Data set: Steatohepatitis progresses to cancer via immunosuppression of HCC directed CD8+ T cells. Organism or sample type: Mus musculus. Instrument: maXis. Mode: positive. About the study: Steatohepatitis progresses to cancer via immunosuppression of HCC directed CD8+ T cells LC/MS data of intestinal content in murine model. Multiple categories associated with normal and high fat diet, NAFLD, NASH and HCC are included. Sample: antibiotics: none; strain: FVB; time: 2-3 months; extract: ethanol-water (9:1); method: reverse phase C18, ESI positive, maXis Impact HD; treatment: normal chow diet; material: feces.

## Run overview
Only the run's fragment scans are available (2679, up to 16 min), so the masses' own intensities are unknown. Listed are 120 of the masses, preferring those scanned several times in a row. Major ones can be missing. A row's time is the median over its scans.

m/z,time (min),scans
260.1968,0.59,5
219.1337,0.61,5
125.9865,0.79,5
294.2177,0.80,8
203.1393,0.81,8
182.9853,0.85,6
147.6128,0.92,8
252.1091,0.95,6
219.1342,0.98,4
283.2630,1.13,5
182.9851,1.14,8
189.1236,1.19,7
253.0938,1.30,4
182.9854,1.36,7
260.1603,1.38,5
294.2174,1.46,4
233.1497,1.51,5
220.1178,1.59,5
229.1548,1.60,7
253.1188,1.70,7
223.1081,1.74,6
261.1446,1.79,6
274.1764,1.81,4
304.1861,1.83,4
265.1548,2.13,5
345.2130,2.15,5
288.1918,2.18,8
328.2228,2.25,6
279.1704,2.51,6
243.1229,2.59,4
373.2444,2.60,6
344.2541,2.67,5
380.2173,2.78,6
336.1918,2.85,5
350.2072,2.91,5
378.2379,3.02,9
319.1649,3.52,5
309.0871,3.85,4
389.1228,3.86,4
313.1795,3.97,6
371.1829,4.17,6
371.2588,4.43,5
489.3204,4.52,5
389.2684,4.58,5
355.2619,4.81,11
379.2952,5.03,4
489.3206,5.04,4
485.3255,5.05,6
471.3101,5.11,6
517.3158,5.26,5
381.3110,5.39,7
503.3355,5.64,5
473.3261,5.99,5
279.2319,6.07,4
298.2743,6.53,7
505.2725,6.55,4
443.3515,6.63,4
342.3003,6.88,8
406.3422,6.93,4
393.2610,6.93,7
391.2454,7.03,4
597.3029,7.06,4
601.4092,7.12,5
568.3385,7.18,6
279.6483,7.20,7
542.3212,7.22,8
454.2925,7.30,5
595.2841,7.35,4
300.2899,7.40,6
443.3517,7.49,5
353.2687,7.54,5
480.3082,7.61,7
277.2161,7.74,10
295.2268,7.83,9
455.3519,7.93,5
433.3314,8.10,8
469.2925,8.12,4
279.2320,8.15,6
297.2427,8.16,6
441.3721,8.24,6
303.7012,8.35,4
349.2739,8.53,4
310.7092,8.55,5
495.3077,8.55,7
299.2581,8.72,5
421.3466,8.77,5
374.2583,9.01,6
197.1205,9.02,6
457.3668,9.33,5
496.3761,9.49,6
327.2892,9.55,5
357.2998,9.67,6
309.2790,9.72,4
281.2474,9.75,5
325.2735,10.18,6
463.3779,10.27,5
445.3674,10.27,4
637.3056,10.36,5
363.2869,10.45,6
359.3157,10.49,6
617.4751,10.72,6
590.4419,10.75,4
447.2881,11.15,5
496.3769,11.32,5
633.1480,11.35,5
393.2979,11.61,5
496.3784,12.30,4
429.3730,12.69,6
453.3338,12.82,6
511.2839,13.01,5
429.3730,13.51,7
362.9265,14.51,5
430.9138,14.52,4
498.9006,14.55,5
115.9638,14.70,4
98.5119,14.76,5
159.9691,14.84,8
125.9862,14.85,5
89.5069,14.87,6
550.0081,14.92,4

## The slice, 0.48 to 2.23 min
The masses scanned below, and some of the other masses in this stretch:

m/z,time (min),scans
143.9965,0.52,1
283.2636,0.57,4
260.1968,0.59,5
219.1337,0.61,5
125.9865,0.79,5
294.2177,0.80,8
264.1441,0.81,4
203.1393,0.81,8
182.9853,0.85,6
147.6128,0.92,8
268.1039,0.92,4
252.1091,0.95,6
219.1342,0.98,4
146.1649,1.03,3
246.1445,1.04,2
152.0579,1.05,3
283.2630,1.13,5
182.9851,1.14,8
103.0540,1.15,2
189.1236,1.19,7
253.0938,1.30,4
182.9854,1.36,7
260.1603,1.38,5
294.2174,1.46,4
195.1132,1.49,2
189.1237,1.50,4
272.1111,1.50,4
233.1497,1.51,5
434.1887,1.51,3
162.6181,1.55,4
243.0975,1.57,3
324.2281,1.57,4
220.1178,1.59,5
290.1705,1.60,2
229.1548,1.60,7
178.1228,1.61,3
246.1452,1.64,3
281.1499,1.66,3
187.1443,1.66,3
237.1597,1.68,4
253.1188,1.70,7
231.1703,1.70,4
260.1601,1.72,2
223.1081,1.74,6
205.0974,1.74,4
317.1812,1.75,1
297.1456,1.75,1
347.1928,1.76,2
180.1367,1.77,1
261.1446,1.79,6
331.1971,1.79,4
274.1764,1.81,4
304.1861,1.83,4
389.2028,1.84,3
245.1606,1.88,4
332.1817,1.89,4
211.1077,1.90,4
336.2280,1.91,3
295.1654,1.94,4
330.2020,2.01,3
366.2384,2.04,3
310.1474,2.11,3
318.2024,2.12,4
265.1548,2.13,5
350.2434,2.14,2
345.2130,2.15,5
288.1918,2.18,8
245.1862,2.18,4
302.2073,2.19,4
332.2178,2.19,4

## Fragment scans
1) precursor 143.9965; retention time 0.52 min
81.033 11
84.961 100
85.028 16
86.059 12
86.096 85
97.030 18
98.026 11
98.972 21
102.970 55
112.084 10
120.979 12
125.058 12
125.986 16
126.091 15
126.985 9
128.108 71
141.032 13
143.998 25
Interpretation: Precursor loses H2O to 125.986.

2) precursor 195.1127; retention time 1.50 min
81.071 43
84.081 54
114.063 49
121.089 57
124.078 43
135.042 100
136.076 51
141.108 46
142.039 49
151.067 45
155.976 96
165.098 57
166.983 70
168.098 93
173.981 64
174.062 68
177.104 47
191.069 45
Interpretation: Ion formula probably C10H15N2O2+.

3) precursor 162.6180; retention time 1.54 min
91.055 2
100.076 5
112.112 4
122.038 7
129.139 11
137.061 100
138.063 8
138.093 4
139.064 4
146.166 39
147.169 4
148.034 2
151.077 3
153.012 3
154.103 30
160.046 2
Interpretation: No annotation.

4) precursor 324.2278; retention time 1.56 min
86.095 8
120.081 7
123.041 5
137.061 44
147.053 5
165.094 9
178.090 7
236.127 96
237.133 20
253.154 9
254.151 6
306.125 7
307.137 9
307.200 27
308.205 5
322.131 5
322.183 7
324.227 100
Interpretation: Likely formula C17H29N3O3 ([M+H]+, ion C17H30N3O3+). Confidence 0.81.
Annotated peaks:
  120.081 C8H10N+
  236.127 C13H18NO3+
  253.154 C13H21N2O3+
  254.151 C12H20N3O3+
  307.200 C17H27N2O3+
  324.227 precursor

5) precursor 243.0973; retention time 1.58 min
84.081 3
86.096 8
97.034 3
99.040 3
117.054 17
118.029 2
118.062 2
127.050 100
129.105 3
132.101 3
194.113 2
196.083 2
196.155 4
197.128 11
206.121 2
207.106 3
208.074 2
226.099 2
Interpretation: Tentatively Thymidine, Cc1cn(C2CC(O)C(CO)O2)c(=O)[nH]c1=O (C10H14N2O5, [M+H]+). Confidence 0.70. Class: Pyrimidine nucleosides.
Annotated peaks:
  86.096 C5H12N+
  117.054 C5H9O3+
  127.050 C5H7N2O2+
Ranked candidates for C10H14N2O5 [M+H]+:
  0.70 Thymidine, Cc1cn(C2CC(O)C(CO)O2)c(=O)[nH]c1=O
  0.30 not listed

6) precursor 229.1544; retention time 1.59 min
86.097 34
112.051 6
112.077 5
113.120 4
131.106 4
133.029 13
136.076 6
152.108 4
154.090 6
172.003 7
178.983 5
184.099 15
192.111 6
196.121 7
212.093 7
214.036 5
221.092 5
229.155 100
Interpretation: Ion formula probably C11H21N2O3+.

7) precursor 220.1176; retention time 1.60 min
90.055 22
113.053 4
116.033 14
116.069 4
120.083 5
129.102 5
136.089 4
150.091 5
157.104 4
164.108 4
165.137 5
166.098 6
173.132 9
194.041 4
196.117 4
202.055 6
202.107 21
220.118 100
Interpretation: Tentatively pantothenic acid, CC(C)(CO)C(O)C(=O)NCCC(=O)O (C9H17NO5, [M+H]+).

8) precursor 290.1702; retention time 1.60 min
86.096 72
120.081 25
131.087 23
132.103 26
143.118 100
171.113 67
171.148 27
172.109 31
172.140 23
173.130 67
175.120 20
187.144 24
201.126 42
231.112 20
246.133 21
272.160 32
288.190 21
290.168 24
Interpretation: Likely formula C12H23N3O5 ([M+H]+, ion C12H24N3O5+). A better scan would help confirm this. Confidence 0.87.
Annotated peaks:
  86.096 C5H12N+
  120.081 C8H10N+
  143.118 C7H15N2O+
  171.113 C8H15N2O2+
  171.148 C9H19N2O+
  187.144 C9H19N2O2+
  201.126 C12H15N3+•
  246.133 C11H20NO5+
  272.160 C12H22N3O4+
  290.168 precursor
Ranked candidates for C12H23N3O5 [M+H]+:
  0.04 Gly-Leu-Thr, CC(C)CC(NC(=O)CN)C(=O)NC(C(=O)O)C(C)O
  0.04 Leu-Gly-Thr, CC(C)CC(N)C(=O)NCC(=O)NC(C(=O)O)C(C)O
  0.03 Gly-Ile-Thr, CCC(C)C(NC(=O)CN)C(=O)NC(C(=O)O)C(C)O
  0.03 Ser-Ala-Ile, CCC(C)C(NC(=O)C(C)NC(=O)C(N)CO)C(=O)O
  0.86 not listed

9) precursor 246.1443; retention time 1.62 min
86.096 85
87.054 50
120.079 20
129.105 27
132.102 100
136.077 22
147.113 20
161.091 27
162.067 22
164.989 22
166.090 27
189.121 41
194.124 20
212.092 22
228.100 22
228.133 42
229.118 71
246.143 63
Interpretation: Likely formula C10H19N3O4 ([M+H]+, ion C10H20N3O4+).

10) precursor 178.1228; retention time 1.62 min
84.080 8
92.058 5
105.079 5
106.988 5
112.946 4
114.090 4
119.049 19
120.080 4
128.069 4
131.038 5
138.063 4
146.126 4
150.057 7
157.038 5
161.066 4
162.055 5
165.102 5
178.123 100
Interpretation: Likely formula C11H15NO ([M+H]+, ion C11H16NO+).

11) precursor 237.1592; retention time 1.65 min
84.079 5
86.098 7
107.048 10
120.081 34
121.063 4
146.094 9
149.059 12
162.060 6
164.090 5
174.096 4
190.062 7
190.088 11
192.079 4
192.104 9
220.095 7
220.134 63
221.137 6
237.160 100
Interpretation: Ion formula probably C13H21N2O2+.

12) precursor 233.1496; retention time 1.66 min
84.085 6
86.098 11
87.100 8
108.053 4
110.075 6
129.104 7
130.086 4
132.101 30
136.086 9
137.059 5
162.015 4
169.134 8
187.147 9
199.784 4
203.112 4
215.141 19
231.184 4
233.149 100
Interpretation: Likely formula C10H20N2O4 ([M+H]+, ion C10H21N2O4+).

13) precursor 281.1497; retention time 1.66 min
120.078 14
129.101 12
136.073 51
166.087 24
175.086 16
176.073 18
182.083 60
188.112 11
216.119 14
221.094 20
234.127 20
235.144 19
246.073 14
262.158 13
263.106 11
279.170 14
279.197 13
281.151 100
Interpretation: Precursor loses CH2O2 to 235.144. Fragments with one fitting formula: 166.087 C9H12NO2+.

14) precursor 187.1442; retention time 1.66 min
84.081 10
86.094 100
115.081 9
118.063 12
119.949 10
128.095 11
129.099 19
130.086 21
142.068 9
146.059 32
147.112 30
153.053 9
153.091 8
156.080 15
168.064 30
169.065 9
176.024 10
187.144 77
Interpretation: Composition C9H19N2O2+; not identified further. A better scan would help confirm this. Some main peaks are unassigned, so the spectrum may be mixed.

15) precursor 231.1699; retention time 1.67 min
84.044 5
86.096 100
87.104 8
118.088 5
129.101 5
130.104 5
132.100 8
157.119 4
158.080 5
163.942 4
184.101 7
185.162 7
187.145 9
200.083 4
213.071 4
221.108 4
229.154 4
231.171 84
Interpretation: Likely formula C11H22N2O3 ([M+H]+, ion C11H23N2O3+). Confidence 0.88. Class: Carboxylic acids and derivatives.
Annotated peaks:
  84.044 C4H6NO+
  86.096 C5H12N+
  231.171 precursor
Ranked candidates for C11H22N2O3 [M+H]+:
  0.05 H-Ile-Val-OH, CCC(C)C(N)C(=O)NC(C(=O)O)C(C)C
  0.05 Leucylvaline, CC(C)CC(N)C(=O)NC(C(=O)O)C(C)C
  0.90 not listed

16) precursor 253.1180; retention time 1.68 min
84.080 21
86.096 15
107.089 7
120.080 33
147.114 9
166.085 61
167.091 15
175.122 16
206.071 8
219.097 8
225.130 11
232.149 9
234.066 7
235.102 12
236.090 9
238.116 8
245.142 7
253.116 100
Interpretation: Fragments with one fitting formula: 86.096 C5H12N+, 84.080 C5H10N+. Commonly read as 86.096 (leucine or isoleucine immonium), 84.080 (lysine or pipecolate immonium), though other structures fit.

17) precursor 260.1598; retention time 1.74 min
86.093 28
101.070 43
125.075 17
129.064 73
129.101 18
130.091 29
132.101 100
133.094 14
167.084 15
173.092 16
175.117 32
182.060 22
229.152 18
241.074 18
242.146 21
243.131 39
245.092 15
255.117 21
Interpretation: Ion formula probably C11H22N3O4+.

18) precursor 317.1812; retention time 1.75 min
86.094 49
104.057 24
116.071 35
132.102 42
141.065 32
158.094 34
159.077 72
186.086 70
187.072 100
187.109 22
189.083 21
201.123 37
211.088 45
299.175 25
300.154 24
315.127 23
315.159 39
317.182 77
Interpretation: Likely formula C13H24N4O5 ([M+H]+, ion C13H25N4O5+). A better scan would help confirm this. Confidence 0.87.
Annotated peaks:
  116.071 C5H10NO2+
  132.102 C6H14NO2+
  141.065 C6H9N2O2+
  159.077 C6H11N2O3+
  186.086 C7H12N3O3+
  187.072 C7H11N2O4+
  201.123 C9H17N2O3+
  300.154 C13H22N3O5+
  317.182 precursor

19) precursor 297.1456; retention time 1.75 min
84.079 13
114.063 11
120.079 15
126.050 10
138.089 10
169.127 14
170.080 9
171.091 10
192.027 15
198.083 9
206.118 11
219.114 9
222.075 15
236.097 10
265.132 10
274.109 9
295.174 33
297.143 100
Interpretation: Ion formula probably C14H21N2O5+. A better scan would help confirm this.

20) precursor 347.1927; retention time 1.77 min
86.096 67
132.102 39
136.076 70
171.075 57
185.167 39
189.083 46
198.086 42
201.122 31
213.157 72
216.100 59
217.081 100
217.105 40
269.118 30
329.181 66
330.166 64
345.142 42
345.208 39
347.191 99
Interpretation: Ion formula probably C14H27N4O6+. Confidence 0.81.
Annotated peaks:
  86.096 C5H12N+
  132.102 C6H14NO2+
  136.076 C8H10NO+
  171.075 C7H11N2O3+
  201.122 C9H17N2O3+
  216.100 C11H12N4O+•
  217.081 C8H13N2O5+
  329.181 C14H25N4O5+
  330.166 C14H24N3O6+
  347.191 precursor
Ranked candidates:
  0.05 COC(=O)C=CC(=O)NCC(NC(=O)C(N)CC(C)C)C(=O)O as [M+NH4]+
  0.05 Ser-Gln-Leu, CC(C)CC(NC(=O)C(CCC(N)=O)NC(=O)C(N)CO)C(=O)O as [M+H]+
  0.05 CCC(C)C(NC(=O)C(CCN)NC(=O)C(N)CC(=O)O)C(=O)O as [M+H]+ (in silico)
  0.85 not listed

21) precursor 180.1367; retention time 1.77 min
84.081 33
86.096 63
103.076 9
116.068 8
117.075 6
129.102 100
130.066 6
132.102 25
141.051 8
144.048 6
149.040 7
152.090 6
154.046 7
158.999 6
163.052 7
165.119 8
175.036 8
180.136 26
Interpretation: Fragments with one fitting formula: 86.096 C5H12N+, 84.081 C5H10N+. Commonly read as 86.096 (leucine or isoleucine immonium), 84.081 (lysine or pipecolate immonium), though other structures fit.

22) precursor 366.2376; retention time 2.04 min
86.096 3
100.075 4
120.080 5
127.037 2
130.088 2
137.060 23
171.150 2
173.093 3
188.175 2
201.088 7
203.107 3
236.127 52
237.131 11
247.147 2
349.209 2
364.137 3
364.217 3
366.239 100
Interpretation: Likely formula C19H31N3O4 ([M+H]+, ion C19H32N3O4+). Confidence 0.73.
Annotated peaks:
  86.096 C5H12N+
  100.075 C5H10NO+
  120.080 C8H10N+
  137.060 C8H9O2+
  173.093 C7H13N2O3+
  201.088 C11H11N3O+•
  203.107 C13H15O2+
  236.127 C13H18NO3+
  366.239 precursor

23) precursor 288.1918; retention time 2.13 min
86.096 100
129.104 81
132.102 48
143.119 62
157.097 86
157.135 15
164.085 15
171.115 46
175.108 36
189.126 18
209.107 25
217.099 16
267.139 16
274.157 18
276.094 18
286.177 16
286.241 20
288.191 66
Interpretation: Ion formula probably C13H26N3O4+. A better scan would help confirm this.

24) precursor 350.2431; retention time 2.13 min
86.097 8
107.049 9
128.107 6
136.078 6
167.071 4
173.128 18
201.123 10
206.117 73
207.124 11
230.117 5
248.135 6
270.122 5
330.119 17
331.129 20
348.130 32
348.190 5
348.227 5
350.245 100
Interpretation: Fragments with one fitting formula: 173.128 C8H17N2O2+, 128.107 C7H14NO+, 107.049 C7H7O+.

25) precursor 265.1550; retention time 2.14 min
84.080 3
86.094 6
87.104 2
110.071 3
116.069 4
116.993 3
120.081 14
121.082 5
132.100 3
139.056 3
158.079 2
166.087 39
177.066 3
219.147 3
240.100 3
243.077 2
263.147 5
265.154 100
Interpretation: Likely formula C14H20N2O3 ([M+H]+, ion C14H21N2O3+). Confidence 0.88. Class: Carboxylic acids and derivatives.
Annotated peaks:
  84.080 C5H10N+
  120.081 C8H10N+
  166.087 C9H12NO2+
  177.066 C9H9N2O2+
  265.154 precursor
Ranked candidates for C14H20N2O3 [M+H]+:
  0.21 2-(5-aminopentanoylamino)-3-phenylpropanoic acid, NCCCCC(=O)NC(Cc1ccccc1)C(=O)O
  0.07 Valylphenylalanine, CC(C)C(N)C(=O)NC(Cc1ccccc1)C(=O)O
  0.72 not listed

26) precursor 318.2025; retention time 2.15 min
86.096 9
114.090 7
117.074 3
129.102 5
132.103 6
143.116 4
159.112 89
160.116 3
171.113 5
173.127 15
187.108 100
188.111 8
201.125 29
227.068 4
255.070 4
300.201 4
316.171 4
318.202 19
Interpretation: Likely formula C14H27N3O5 ([M+H]+, ion C14H28N3O5+). A better scan would help confirm this. Confidence 0.93.
Annotated peaks:
  86.096 C5H12N+
  129.102 C6H13N2O+
  159.112 C7H15N2O2+
  171.113 C8H15N2O2+
  187.108 C8H15N2O3+
  318.202 precursor

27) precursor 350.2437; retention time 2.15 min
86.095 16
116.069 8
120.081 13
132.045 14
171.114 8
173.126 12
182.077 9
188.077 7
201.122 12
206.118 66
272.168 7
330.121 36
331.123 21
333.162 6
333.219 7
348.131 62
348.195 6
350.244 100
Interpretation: Ion formula probably C19H32N3O3+.

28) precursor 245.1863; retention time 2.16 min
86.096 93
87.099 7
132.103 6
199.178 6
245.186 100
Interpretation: Likely formula C12H24N2O3 ([M+H]+, ion C12H25N2O3+). Confidence 0.86. Class: Carboxylic acids and derivatives. A better scan would help confirm this.
Annotated peaks:
  86.096 C5H12N+
  245.186 precursor
Ranked candidates for C12H24N2O3 [M+H]+:
  0.23 Leucylleucine, CC(C)CC(N)C(=O)NC(CC(C)C)C(=O)O
  0.06 H-Leu-Ile-OH, CCC(C)C(NC(=O)C(N)CC(C)C)C(=O)O
  0.04 H-Ile-Leu-OH, CCC(C)C(N)C(=O)NC(CC(C)C)C(=O)O
  0.67 not listed

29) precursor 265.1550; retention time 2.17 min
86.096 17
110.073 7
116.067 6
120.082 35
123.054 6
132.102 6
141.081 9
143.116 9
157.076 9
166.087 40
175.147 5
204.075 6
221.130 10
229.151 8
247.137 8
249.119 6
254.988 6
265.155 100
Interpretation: Likely formula C14H20N2O3 ([M+H]+, ion C14H21N2O3+).

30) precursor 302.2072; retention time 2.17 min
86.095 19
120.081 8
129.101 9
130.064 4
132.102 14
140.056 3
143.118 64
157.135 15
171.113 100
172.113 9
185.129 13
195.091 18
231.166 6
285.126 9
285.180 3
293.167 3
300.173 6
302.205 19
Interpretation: Likely formula C14H27N3O4 ([M+H]+, ion C14H28N3O4+). A better scan would help confirm this. Confidence 0.93.
Annotated peaks:
  86.095 C5H12N+
  120.081 C8H10N+
  129.101 C6H13N2O+
  132.102 C6H14NO2+
  143.118 C7H15N2O+
  171.113 C8H15N2O2+
  185.129 C9H17N2O2+
  302.205 precursor
Ranked candidates for C14H27N3O4 [M+H]+:
  0.16 Ala-Leu-Val, CC(C)CC(NC(=O)C(C)N)C(=O)NC(C(=O)O)C(C)C
  0.08 Ala-Ile-Val, CCC(C)C(NC(=O)C(C)N)C(=O)NC(C(=O)O)C(C)C
  0.03 Ala-Val-Leu, CC(C)CC(NC(=O)C(NC(=O)C(C)N)C(C)C)C(=O)O
  0.73 not listed

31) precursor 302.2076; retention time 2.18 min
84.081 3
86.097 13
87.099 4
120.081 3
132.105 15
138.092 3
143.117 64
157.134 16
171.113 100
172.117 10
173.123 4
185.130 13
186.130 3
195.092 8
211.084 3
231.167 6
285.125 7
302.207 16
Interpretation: Likely formula C14H27N3O4 ([M+H]+, ion C14H28N3O4+). A better scan would help confirm this. Confidence 0.93.
Annotated peaks:
  86.097 C5H12N+
  143.117 C7H15N2O+
  157.134 C8H17N2O+
  171.113 C8H15N2O2+
  302.207 precursor
Ranked candidates for C14H27N3O4 [M+H]+:
  0.16 Ala-Leu-Val, CC(C)CC(NC(=O)C(C)N)C(=O)NC(C(=O)O)C(C)C
  0.08 Ala-Ile-Val, CCC(C)C(NC(=O)C(C)N)C(=O)NC(C(=O)O)C(C)C
  0.03 Ala-Val-Leu, CC(C)CC(NC(=O)C(NC(=O)C(C)N)C(C)C)C(=O)O
  0.73 not listed

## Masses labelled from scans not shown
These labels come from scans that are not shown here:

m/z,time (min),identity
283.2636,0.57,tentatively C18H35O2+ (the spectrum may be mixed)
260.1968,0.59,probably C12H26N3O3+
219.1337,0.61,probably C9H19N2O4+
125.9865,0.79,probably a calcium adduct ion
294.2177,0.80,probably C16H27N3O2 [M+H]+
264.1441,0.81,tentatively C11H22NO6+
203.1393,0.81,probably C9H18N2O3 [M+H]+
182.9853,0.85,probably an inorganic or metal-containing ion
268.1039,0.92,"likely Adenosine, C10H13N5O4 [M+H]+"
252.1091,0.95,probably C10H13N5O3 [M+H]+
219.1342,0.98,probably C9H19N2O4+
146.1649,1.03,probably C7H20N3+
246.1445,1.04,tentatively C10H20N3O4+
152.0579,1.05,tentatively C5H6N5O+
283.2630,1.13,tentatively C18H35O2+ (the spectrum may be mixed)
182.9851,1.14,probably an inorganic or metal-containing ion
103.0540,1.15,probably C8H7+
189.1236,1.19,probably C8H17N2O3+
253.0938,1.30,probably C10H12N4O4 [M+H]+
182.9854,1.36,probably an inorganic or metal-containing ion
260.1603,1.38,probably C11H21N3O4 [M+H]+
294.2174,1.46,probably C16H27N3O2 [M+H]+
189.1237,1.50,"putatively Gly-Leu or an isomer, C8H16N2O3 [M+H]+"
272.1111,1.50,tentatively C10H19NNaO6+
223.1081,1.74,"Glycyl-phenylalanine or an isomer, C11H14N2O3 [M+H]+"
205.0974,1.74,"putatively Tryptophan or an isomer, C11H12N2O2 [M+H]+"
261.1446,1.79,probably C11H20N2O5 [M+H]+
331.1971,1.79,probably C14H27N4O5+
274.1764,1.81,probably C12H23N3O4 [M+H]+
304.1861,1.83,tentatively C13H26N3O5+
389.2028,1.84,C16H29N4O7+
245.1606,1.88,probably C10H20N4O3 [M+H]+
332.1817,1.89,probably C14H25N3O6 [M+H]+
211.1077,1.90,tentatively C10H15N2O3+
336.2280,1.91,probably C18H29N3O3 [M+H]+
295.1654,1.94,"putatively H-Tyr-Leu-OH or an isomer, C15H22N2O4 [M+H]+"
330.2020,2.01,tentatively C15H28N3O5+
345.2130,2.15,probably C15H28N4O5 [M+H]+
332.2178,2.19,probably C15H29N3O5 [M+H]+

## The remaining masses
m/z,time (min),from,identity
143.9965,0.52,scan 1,unlabelled
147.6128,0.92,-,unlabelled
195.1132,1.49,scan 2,tentatively C10H15N2O2+
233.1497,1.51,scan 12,probably C10H20N2O4 [M+H]+
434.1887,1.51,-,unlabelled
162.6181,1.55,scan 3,unlabelled
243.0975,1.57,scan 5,"tentatively Thymidine, C10H14N2O5 [M+H]+"
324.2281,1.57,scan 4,probably C17H29N3O3 [M+H]+
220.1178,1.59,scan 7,"tentatively pantothenic acid, C9H17NO5 [M+H]+"
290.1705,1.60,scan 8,probably C12H23N3O5 [M+H]+
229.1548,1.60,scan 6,tentatively C11H21N2O3+
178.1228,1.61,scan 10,probably C11H15NO [M+H]+
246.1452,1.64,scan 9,probably C10H19N3O4 [M+H]+
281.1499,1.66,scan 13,unlabelled
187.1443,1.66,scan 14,probably C9H19N2O2+ (the spectrum may be mixed)
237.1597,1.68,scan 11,tentatively C13H21N2O2+
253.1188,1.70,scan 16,unlabelled
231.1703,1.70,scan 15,probably C11H22N2O3 [M+H]+
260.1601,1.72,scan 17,tentatively C11H22N3O4+
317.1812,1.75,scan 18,probably C13H24N4O5 [M+H]+
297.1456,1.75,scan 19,tentatively C14H21N2O5+
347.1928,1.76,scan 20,tentatively C14H27N4O6+
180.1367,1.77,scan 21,unlabelled
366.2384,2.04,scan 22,probably C19H31N3O4 [M+H]+
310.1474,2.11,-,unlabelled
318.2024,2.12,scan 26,probably C14H27N3O5 [M+H]+
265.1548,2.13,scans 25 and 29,probably C14H20N2O3 [M+H]+
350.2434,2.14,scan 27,tentatively C19H32N3O3+
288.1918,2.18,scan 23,tentatively C13H26N3O4+
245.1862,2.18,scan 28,probably C12H24N2O3 [M+H]+
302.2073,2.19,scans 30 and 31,probably C14H27N3O4 [M+H]+